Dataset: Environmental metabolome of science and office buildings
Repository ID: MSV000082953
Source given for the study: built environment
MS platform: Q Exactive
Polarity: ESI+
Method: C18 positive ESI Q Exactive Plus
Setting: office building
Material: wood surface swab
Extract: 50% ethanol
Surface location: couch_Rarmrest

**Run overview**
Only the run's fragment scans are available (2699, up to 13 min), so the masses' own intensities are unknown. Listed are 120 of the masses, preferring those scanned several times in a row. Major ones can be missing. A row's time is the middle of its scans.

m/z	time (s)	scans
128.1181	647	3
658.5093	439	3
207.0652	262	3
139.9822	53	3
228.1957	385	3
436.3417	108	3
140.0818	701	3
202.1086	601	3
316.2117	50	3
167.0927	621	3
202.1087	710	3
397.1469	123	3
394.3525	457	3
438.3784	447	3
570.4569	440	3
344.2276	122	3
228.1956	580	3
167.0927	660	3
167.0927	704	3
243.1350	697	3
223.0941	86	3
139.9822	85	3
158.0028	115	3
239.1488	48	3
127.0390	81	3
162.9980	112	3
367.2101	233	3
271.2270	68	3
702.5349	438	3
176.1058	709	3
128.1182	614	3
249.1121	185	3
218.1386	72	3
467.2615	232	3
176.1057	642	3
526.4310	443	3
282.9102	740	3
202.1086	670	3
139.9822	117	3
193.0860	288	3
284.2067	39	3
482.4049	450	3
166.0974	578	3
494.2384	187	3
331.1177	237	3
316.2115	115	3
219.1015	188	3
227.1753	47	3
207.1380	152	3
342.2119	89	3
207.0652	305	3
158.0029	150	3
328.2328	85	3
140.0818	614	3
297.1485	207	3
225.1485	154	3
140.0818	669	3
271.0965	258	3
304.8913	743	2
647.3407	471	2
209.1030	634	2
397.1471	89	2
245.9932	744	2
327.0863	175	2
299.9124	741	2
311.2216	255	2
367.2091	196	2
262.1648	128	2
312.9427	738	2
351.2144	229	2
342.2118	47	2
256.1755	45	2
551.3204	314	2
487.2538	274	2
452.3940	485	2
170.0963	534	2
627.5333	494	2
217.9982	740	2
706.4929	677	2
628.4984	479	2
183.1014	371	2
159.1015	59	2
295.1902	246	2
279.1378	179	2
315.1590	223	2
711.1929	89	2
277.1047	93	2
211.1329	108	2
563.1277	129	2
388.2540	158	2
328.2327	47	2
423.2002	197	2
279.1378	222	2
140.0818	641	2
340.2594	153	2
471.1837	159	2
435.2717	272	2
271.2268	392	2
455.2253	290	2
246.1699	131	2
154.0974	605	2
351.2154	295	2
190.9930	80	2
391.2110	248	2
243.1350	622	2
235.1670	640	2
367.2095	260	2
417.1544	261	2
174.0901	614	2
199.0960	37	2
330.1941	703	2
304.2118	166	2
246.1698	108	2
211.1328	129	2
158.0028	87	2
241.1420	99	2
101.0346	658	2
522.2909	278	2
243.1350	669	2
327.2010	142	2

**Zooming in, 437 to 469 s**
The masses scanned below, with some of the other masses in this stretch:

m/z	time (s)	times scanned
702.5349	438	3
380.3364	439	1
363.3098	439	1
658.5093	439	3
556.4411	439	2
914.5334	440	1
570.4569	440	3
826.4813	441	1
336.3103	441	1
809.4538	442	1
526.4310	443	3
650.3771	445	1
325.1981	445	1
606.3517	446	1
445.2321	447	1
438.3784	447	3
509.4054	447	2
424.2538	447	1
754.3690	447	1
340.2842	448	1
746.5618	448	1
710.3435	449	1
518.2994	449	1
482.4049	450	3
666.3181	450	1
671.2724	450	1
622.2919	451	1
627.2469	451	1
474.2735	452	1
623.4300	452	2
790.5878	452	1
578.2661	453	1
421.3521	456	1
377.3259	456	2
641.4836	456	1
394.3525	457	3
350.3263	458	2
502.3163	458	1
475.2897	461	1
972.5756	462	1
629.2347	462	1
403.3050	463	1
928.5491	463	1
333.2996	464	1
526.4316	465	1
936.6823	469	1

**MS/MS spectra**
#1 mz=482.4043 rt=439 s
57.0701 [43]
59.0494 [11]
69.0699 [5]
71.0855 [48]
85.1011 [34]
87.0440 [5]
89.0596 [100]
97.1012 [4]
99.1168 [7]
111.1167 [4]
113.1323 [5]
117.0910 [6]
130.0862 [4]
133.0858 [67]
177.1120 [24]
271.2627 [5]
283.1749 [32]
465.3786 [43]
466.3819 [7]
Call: Likely formula C25H52O7 ([M+NH4]+, ion C25H56NO7+). Estimated probability 0.99. Class: Organooxygen compounds.
Peak assignments: 465.3786 = C25H53O7+; 283.1749 = C12H27O7+; 117.0910 = C6H13O2+; 113.1323 = C8H17+; 111.1167 = C8H15+; 99.1168 = C7H15+; 97.1012 = C7H13+; 87.0440 = C4H7O2+; 85.1011 = C6H13+; 71.0855 = C5H11+; 69.0699 = C5H9+; 59.0494 = C3H7O+; 57.0701 = C4H9+

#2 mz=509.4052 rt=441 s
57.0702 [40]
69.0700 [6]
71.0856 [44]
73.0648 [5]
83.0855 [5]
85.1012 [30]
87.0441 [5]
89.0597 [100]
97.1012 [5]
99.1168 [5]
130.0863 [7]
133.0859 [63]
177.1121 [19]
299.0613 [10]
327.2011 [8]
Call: Likely formula C27H56O8 ([M+H]+, ion C27H57O8+). Estimated probability 0.98. Class: Organooxygen compounds.
Peak assignments: 327.2011 = C14H31O8+; 99.1168 = C7H15+; 97.1012 = C7H13+; 87.0441 = C4H7O2+; 85.1012 = C6H13+; 83.0855 = C6H11+; 73.0648 = C4H9O+; 71.0856 = C5H11+; 69.0700 = C5H9+; 57.0702 = C4H9+

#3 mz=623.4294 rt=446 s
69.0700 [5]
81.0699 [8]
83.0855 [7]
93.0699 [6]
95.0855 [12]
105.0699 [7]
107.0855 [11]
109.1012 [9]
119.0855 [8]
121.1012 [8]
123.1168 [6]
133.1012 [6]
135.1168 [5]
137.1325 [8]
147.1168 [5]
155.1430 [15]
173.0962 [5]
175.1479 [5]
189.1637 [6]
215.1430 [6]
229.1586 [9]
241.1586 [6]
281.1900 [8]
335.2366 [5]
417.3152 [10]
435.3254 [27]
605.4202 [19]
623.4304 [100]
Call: Ion formula C39H59O6+; adduct and structure open. Estimated probability 0.96.
Peak assignments: 623.4304 = precursor; 605.4202 = C39H57O5+; 435.3254 = C30H43O2+; 417.3152 = C30H41O+; 335.2366 = C24H31O+; 281.1900 = C20H25O+; 241.1586 = C17H21O+; 229.1586 = C16H21O+; 215.1430 = C15H19O+; 189.1637 = C14H21+; 175.1479 = C13H19+; 173.0962 = C12H13O+; 155.1430 = C10H19O+; 147.1168 = C11H15+; 137.1325 = C10H17+; 135.1168 = C10H15+; 133.1012 = C10H13+; 123.1168 = C9H15+; 121.1012 = C9H13+; 119.0855 = C9H11+; 109.1012 = C8H13+; 107.0855 = C8H11+; 105.0699 = C8H9+; 95.0855 = C7H11+; 93.0699 = C7H9+; 83.0855 = C6H11+; 81.0699 = C6H9+; 69.0700 = C5H9+

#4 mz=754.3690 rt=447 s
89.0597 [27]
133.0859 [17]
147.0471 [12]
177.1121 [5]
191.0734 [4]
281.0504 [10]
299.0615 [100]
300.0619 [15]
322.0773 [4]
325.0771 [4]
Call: Likely siloxane background ion. Estimated probability 0.95.

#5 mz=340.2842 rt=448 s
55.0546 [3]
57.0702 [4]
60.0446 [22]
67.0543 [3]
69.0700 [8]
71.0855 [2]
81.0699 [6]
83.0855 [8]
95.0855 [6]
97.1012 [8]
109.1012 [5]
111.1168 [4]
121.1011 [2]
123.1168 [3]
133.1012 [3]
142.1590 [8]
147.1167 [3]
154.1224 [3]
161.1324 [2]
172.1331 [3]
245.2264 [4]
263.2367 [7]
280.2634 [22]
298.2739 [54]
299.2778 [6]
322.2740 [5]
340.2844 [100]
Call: Likely formula C20H37NO3 ([M+H]+, ion C20H38NO3+). Estimated probability 0.80. Class: Fatty Acyls.
Peak assignments: 340.2844 = precursor; 322.2740 = C20H36NO2+; 298.2739 = C18H36NO2+; 280.2634 = C18H34NO+; 263.2367 = C18H31O+; 245.2264 = C18H29+; 172.1331 = C9H18NO2+; 161.1324 = C12H17+; 154.1224 = C9H16NO+; 147.1167 = C11H15+; 142.1590 = C9H20N+; 133.1012 = C10H13+; 123.1168 = C9H15+; 121.1011 = C9H13+; 111.1168 = C8H15+; 109.1012 = C8H13+; 97.1012 = C7H13+; 95.0855 = C7H11+; 83.0855 = C6H11+; 81.0699 = C6H9+; 71.0855 = C5H11+; 69.0700 = C5H9+; 67.0543 = C5H7+; 60.0446 = C2H6NO+; 57.0702 = C4H9+; 55.0546 = C4H7+

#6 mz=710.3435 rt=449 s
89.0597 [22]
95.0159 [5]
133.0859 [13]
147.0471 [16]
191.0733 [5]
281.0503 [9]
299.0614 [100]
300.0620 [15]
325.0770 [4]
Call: Likely siloxane background ion. Estimated probability 0.95.

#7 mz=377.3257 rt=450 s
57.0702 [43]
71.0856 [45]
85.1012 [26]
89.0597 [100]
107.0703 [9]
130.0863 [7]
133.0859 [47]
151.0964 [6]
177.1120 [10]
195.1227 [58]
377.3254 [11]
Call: [M+H]+ of C21H44O5; a weak lead is 2-[2-[2-(2-tridecoxyethoxy)ethoxy]ethoxy]ethanol, CCCCCCCCCCCCCOCCOCCOCCOCCO or something close to it. Estimated probability 0.58. Class: Organooxygen compounds.
Peak assignments: 377.3254 = precursor; 195.1227 = C8H19O5+; 151.0964 = C6H15O4+; 107.0703 = C4H11O3+; 85.1012 = C6H13+; 71.0856 = C5H11+; 57.0702 = C4H9+

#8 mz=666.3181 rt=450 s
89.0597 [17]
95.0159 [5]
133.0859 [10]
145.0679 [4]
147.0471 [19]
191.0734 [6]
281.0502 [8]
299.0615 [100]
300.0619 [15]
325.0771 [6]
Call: Likely siloxane background ion. Estimated probability 0.95.

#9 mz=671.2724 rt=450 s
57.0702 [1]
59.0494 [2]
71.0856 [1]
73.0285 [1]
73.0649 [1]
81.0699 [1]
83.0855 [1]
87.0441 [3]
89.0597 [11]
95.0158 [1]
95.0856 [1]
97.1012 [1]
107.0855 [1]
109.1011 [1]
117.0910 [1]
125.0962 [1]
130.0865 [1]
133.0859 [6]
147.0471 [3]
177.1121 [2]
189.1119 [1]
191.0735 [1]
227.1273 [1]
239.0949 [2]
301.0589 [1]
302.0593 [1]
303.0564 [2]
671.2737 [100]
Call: By mass alone: 133.0859 C6H13O3+, 130.0865 C6H12NO2+, 125.0962 C8H13O+, 117.0910 C6H13O2+, 109.1011 C8H13+, 107.0855 C8H11+, 97.1012 C7H13+, 95.0856 C7H11+, 89.0597 C4H9O2+, 87.0441 C4H7O2+, 83.0855 C6H11+, 81.0699 C6H9+, 73.0649 C4H9O+, 73.0285 C3H5O2+, 71.0856 C5H11+, 59.0494 C3H7O+, 57.0702 C4H9+. Often a marker: 133.0859 (polyethylene glycol unit), 89.0597 (polyethylene glycol unit); isomers are possible.

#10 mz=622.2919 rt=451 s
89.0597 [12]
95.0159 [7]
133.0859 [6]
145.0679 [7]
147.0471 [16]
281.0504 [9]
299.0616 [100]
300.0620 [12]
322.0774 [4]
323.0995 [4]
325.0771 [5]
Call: Likely siloxane background ion. Estimated probability 0.95.

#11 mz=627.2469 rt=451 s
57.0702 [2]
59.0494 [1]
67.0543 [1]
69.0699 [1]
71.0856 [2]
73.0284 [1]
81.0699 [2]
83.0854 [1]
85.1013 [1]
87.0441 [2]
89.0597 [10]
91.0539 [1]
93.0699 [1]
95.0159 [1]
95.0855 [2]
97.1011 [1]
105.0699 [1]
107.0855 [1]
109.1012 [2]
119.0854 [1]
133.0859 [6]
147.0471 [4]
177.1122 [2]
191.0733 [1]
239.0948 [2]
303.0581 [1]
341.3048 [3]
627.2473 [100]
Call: Ranked ion formulas (unconfirmed): C30H43O12S+, score 0.62. If right, neutral C30H42O12S, [M+H]+. If C30H43O12S+: assigned product ions: 239.0948 C9H19O5S+, 191.0733 C8H15O3S+, 177.1122 C8H17O4+, 147.0471 C6H11O2S+, 133.0859 C6H13O3+, 119.0854 C9H11+, 109.1012 C8H13+, 107.0855 C8H11+, 105.0699 C8H9+, 97.1011 C7H13+, 95.0855 C7H11+, 95.0159 C2H7O2S+, 93.0699 C7H9+, 91.0539 C7H7+, 89.0597 C4H9O2+, 87.0441 C4H7O2+, 85.1013 C6H13+, 83.0854 C6H11+, 81.0699 C6H9+, 73.0284 C3H5O2+, 71.0856 C5H11+, 69.0699 C5H9+, 67.0543 C5H7+, 59.0494 C3H7O+, 57.0702 C4H9+.

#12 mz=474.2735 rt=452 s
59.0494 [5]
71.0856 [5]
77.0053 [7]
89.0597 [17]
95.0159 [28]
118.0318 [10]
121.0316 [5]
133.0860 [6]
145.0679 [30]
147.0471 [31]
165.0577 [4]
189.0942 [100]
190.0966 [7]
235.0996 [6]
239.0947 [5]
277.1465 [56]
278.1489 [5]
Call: By mass alone: 133.0860 C6H13O3+, 89.0597 C4H9O2+, 59.0494 C3H7O+. Often a marker: 89.0597 (polyethylene glycol unit); isomers are possible. Ranked ion formulas (unconfirmed): C20H44NO9S+, score 0.33.

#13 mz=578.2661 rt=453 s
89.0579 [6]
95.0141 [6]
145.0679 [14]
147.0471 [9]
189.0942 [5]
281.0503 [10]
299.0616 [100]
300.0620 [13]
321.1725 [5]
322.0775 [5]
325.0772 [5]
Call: Likely siloxane background ion. Estimated probability 0.95.

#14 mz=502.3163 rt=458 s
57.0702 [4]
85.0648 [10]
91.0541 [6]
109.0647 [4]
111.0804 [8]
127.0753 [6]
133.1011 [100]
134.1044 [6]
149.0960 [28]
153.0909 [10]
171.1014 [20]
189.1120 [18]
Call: C29H40O6, [M+NH4]+: C(C)Cc1ccc(C2OC(C(O)CO)C3OC(c4ccc(CCC)cc4)OC(CCC)C3O2)cc1 or an isomer (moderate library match).
Peak assignments: 189.1120 = C9H17O4+; 171.1014 = C9H15O3+; 153.0909 = C9H13O2+; 149.0960 = C10H13O+; 133.1011 = C10H13+; 109.0647 = C7H9O+; 91.0541 = C7H7+; 85.0648 = C5H9O+

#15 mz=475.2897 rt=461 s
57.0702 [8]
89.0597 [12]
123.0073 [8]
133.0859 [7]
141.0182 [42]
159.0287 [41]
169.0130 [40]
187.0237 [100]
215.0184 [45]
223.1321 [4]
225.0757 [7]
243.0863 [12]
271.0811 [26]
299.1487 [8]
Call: Likely formula C24H42O9 ([M+H]+, ion C24H43O9+). Estimated probability 0.95. Class: Carboxylic acids and derivatives.
Peak assignments: 299.1487 = C15H23O6+; 243.0863 = C11H15O6+; 225.0757 = C11H13O5+; 223.1321 = C13H19O3+; 215.0184 = C8H7O7+; 187.0237 = C7H7O6+; 169.0130 = C7H5O5+; 159.0287 = C6H7O5+; 141.0182 = C6H5O4+; 133.0859 = C6H13O3+; 89.0597 = C4H9O2+; 57.0702 = C4H9+

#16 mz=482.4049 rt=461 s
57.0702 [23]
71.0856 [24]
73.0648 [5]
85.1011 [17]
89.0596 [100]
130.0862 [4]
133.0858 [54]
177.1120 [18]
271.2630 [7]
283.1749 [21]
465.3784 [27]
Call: Likely formula C25H52O7 ([M+NH4]+, ion C25H56NO7+). Estimated probability 0.98. Class: Organooxygen compounds.
Peak assignments: 465.3784 = C25H53O7+; 283.1749 = C12H27O7+; 85.1011 = C6H13+; 73.0648 = C4H9O+; 71.0856 = C5H11+; 57.0702 = C4H9+

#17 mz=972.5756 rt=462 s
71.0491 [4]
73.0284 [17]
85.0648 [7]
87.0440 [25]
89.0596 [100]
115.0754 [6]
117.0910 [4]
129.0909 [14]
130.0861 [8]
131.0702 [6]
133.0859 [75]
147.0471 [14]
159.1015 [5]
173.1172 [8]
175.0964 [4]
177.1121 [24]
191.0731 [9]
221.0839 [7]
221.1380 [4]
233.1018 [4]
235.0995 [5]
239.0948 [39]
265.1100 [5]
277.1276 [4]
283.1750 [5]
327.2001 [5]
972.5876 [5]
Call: By mass alone: 173.1172 C9H17O3+, 133.0859 C6H13O3+, 131.0702 C6H11O3+, 130.0861 C6H12NO2+, 129.0909 C7H13O2+, 115.0754 C6H11O2+, 89.0596 C4H9O2+, 87.0440 C4H7O2+, 85.0648 C5H9O+, 73.0284 C3H5O2+. Often a marker: 133.0859 (polyethylene glycol unit), 89.0596 (polyethylene glycol unit); isomers are possible.

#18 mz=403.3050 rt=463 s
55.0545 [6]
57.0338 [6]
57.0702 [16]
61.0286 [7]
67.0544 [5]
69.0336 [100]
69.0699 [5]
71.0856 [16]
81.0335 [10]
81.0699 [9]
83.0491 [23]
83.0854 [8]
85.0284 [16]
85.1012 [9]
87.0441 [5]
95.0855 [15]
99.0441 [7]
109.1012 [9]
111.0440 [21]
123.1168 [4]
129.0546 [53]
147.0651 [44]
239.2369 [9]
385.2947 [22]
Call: [M+H]+ of C22H42O6; a weak lead is Span 40, CCCCCCCCCCCCCCCC(=O)OCC(O)C1OCC(O)C1O or something close to it. Estimated probability 0.66. Class: Fatty Acyls.
Peak assignments: 385.2947 = C22H41O5+; 239.2369 = C16H31O+; 147.0651 = C6H11O4+; 129.0546 = C6H9O3+; 123.1168 = C9H15+; 111.0440 = C6H7O2+; 109.1012 = C8H13+; 99.0441 = C5H7O2+; 95.0855 = C7H11+; 87.0441 = C4H7O2+; 85.1012 = C6H13+; 85.0284 = C4H5O2+; 83.0854 = C6H11+; 83.0491 = C5H7O+; 81.0699 = C6H9+; 81.0335 = C5H5O+; 71.0856 = C5H11+; 69.0699 = C5H9+; 69.0336 = C4H5O+; 67.0544 = C5H7+; 61.0286 = C2H5O2+; 57.0702 = C4H9+; 57.0338 = C3H5O+; 55.0545 = C4H7+

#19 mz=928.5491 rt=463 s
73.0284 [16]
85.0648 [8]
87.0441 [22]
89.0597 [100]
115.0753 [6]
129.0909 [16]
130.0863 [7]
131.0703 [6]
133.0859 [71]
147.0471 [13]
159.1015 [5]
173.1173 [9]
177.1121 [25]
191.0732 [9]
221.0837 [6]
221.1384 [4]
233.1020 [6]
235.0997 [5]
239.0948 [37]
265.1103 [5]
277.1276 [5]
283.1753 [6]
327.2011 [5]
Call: By mass alone: 173.1173 C9H17O3+, 133.0859 C6H13O3+, 131.0703 C6H11O3+, 130.0863 C6H12NO2+, 129.0909 C7H13O2+, 115.0753 C6H11O2+, 89.0597 C4H9O2+, 87.0441 C4H7O2+, 85.0648 C5H9O+, 73.0284 C3H5O2+. Often a marker: 133.0859 (polyethylene glycol unit), 89.0597 (polyethylene glycol unit); isomers are possible.

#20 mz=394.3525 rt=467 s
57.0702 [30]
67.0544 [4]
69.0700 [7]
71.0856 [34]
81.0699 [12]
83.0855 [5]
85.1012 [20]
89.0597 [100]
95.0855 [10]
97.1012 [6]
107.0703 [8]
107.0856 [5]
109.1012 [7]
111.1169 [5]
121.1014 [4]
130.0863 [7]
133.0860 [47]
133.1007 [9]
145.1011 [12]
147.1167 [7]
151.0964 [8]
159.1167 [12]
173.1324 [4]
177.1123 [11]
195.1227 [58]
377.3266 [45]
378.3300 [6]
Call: This mass peaks at the same time as that of scan 7, and the two masses fit one molecule, C21H44O5, as [M+H]+ there and [M+NH4]+ here. The ion is then C21H48NO5+.
Peak assignments: 377.3266 = C21H45O5+; 195.1227 = C8H19O5+; 173.1324 = C13H17+; 159.1167 = C12H15+; 151.0964 = C6H15O4+; 147.1167 = C11H15+; 145.1011 = C11H13+; 133.1007 = C10H13+; 121.1014 = C9H13+; 111.1169 = C8H15+; 109.1012 = C8H13+; 107.0856 = C8H11+; 107.0703 = C4H11O3+; 97.1012 = C7H13+; 95.0855 = C7H11+; 85.1012 = C6H13+; 83.0855 = C6H11+; 81.0699 = C6H9+; 71.0856 = C5H11+; 69.0700 = C5H9+; 67.0544 = C5H7+; 57.0702 = C4H9+

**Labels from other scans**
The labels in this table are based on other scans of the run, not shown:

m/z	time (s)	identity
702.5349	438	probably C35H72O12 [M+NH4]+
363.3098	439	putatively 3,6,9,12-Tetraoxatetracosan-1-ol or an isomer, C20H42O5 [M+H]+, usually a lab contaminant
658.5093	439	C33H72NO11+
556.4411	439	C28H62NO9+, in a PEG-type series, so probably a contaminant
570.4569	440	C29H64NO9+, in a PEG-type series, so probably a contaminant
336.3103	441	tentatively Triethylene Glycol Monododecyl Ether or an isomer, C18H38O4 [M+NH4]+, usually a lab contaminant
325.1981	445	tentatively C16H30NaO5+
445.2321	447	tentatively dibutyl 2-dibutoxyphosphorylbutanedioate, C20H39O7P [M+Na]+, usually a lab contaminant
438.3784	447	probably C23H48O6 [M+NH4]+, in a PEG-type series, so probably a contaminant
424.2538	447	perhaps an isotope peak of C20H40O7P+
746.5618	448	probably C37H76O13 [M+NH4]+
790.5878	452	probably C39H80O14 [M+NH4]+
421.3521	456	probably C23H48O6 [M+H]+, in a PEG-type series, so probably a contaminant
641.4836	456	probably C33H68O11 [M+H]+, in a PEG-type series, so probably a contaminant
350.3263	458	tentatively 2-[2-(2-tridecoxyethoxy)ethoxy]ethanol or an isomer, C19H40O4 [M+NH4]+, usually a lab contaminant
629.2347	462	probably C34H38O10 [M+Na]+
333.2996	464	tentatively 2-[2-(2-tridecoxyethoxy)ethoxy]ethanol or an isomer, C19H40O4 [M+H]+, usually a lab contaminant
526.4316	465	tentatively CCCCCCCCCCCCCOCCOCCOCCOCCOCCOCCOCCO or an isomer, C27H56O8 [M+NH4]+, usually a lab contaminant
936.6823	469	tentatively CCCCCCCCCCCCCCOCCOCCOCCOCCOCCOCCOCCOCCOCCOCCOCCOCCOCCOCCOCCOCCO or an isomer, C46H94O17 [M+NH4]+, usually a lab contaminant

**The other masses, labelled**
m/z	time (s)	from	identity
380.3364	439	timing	probably [M+NH4]+ of the molecule that gives 363.3098 (putatively 3,6,9,12-Tetraoxatetracosan-1-ol or an isomer), usually a lab contaminant
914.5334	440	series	probably a PEG-type polymer or detergent, one of a series 44.026 Da apart in neutral mass
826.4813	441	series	probably a PEG-type polymer or detergent, one of a series 44.026 Da apart in neutral mass
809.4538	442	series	probably a PEG-type polymer or detergent, one of a series 44.026 Da apart in neutral mass
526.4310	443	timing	probably [M+NH4]+ of the molecule that gives 509.4054 (C27H56O8), in a PEG-type series, so probably a contaminant
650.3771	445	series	probably a PEG-type polymer or detergent, one of a series 44.026 Da apart in neutral mass
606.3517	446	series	probably a PEG-type polymer or detergent, one of a series 44.026 Da apart in neutral mass
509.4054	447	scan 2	probably C27H56O8 [M+H]+, in a PEG-type series, so probably a contaminant
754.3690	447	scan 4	probably a siloxane background ion, in a PEG-type series, so probably a contaminant
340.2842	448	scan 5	probably C20H37NO3 [M+H]+
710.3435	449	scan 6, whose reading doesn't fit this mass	probably a PEG-type polymer or detergent, one of a series 44.026 Da apart in neutral mass
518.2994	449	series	probably a PEG-type polymer or detergent, one of a series 44.026 Da apart in neutral mass
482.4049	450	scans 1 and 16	probably C25H52O7 [M+NH4]+, in a PEG-type series, so probably a contaminant
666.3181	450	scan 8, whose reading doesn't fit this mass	probably a PEG-type polymer or detergent, one of a series 44.026 Da apart in neutral mass
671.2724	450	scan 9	unknown
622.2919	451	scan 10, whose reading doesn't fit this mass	probably a PEG-type polymer or detergent, one of a series 44.026 Da apart in neutral mass
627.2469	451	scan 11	unknown
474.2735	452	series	probably a PEG-type polymer or detergent, one of a series 44.026 Da apart in neutral mass
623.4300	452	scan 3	C39H59O6+
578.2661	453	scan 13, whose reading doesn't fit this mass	probably a PEG-type polymer or detergent, one of a series 44.026 Da apart in neutral mass
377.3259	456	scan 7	tentatively 2-[2-[2-(2-tridecoxyethoxy)ethoxy]ethoxy]ethanol or an isomer, C21H44O5 [M+H]+, usually a lab contaminant
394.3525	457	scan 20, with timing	probably [M+NH4]+ of the molecule that gives 377.3259 (C21H44O5), usually a lab contaminant
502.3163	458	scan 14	tentatively CCCc1ccc(C2OC(C(O)CO)C3OC(c4ccc(CCC)cc4)OC(CCC)C3O2)cc1 or an isomer, C29H40O6 [M+NH4]+
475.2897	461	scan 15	probably C24H42O9 [M+H]+
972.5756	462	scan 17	unknown
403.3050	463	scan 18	tentatively Span 40 or an isomer, C22H42O6 [M+H]+, usually a lab contaminant
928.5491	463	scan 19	unknown

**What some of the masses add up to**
- At 439 s, 2 masses probably come from one molecule, putatively 3,6,9,12-Tetraoxatetracosan-1-ol or an isomer (C20H42O5), usually a lab contaminant: 363.3098 [M+H]+ and 380.3364 [M+NH4]+.
- At 447 s, 2 masses probably come from one molecule, C27H56O8, in a PEG-type series, so probably a contaminant: 509.4054 [M+H]+ and 526.4310 [M+NH4]+.
- At 456 s, 2 masses probably come from one molecule, tentatively 2-[2-[2-(2-tridecoxyethoxy)ethoxy]ethoxy]ethanol or an isomer (C21H44O5), usually a lab contaminant: 377.3259 [M+H]+ and 394.3525 [M+NH4]+.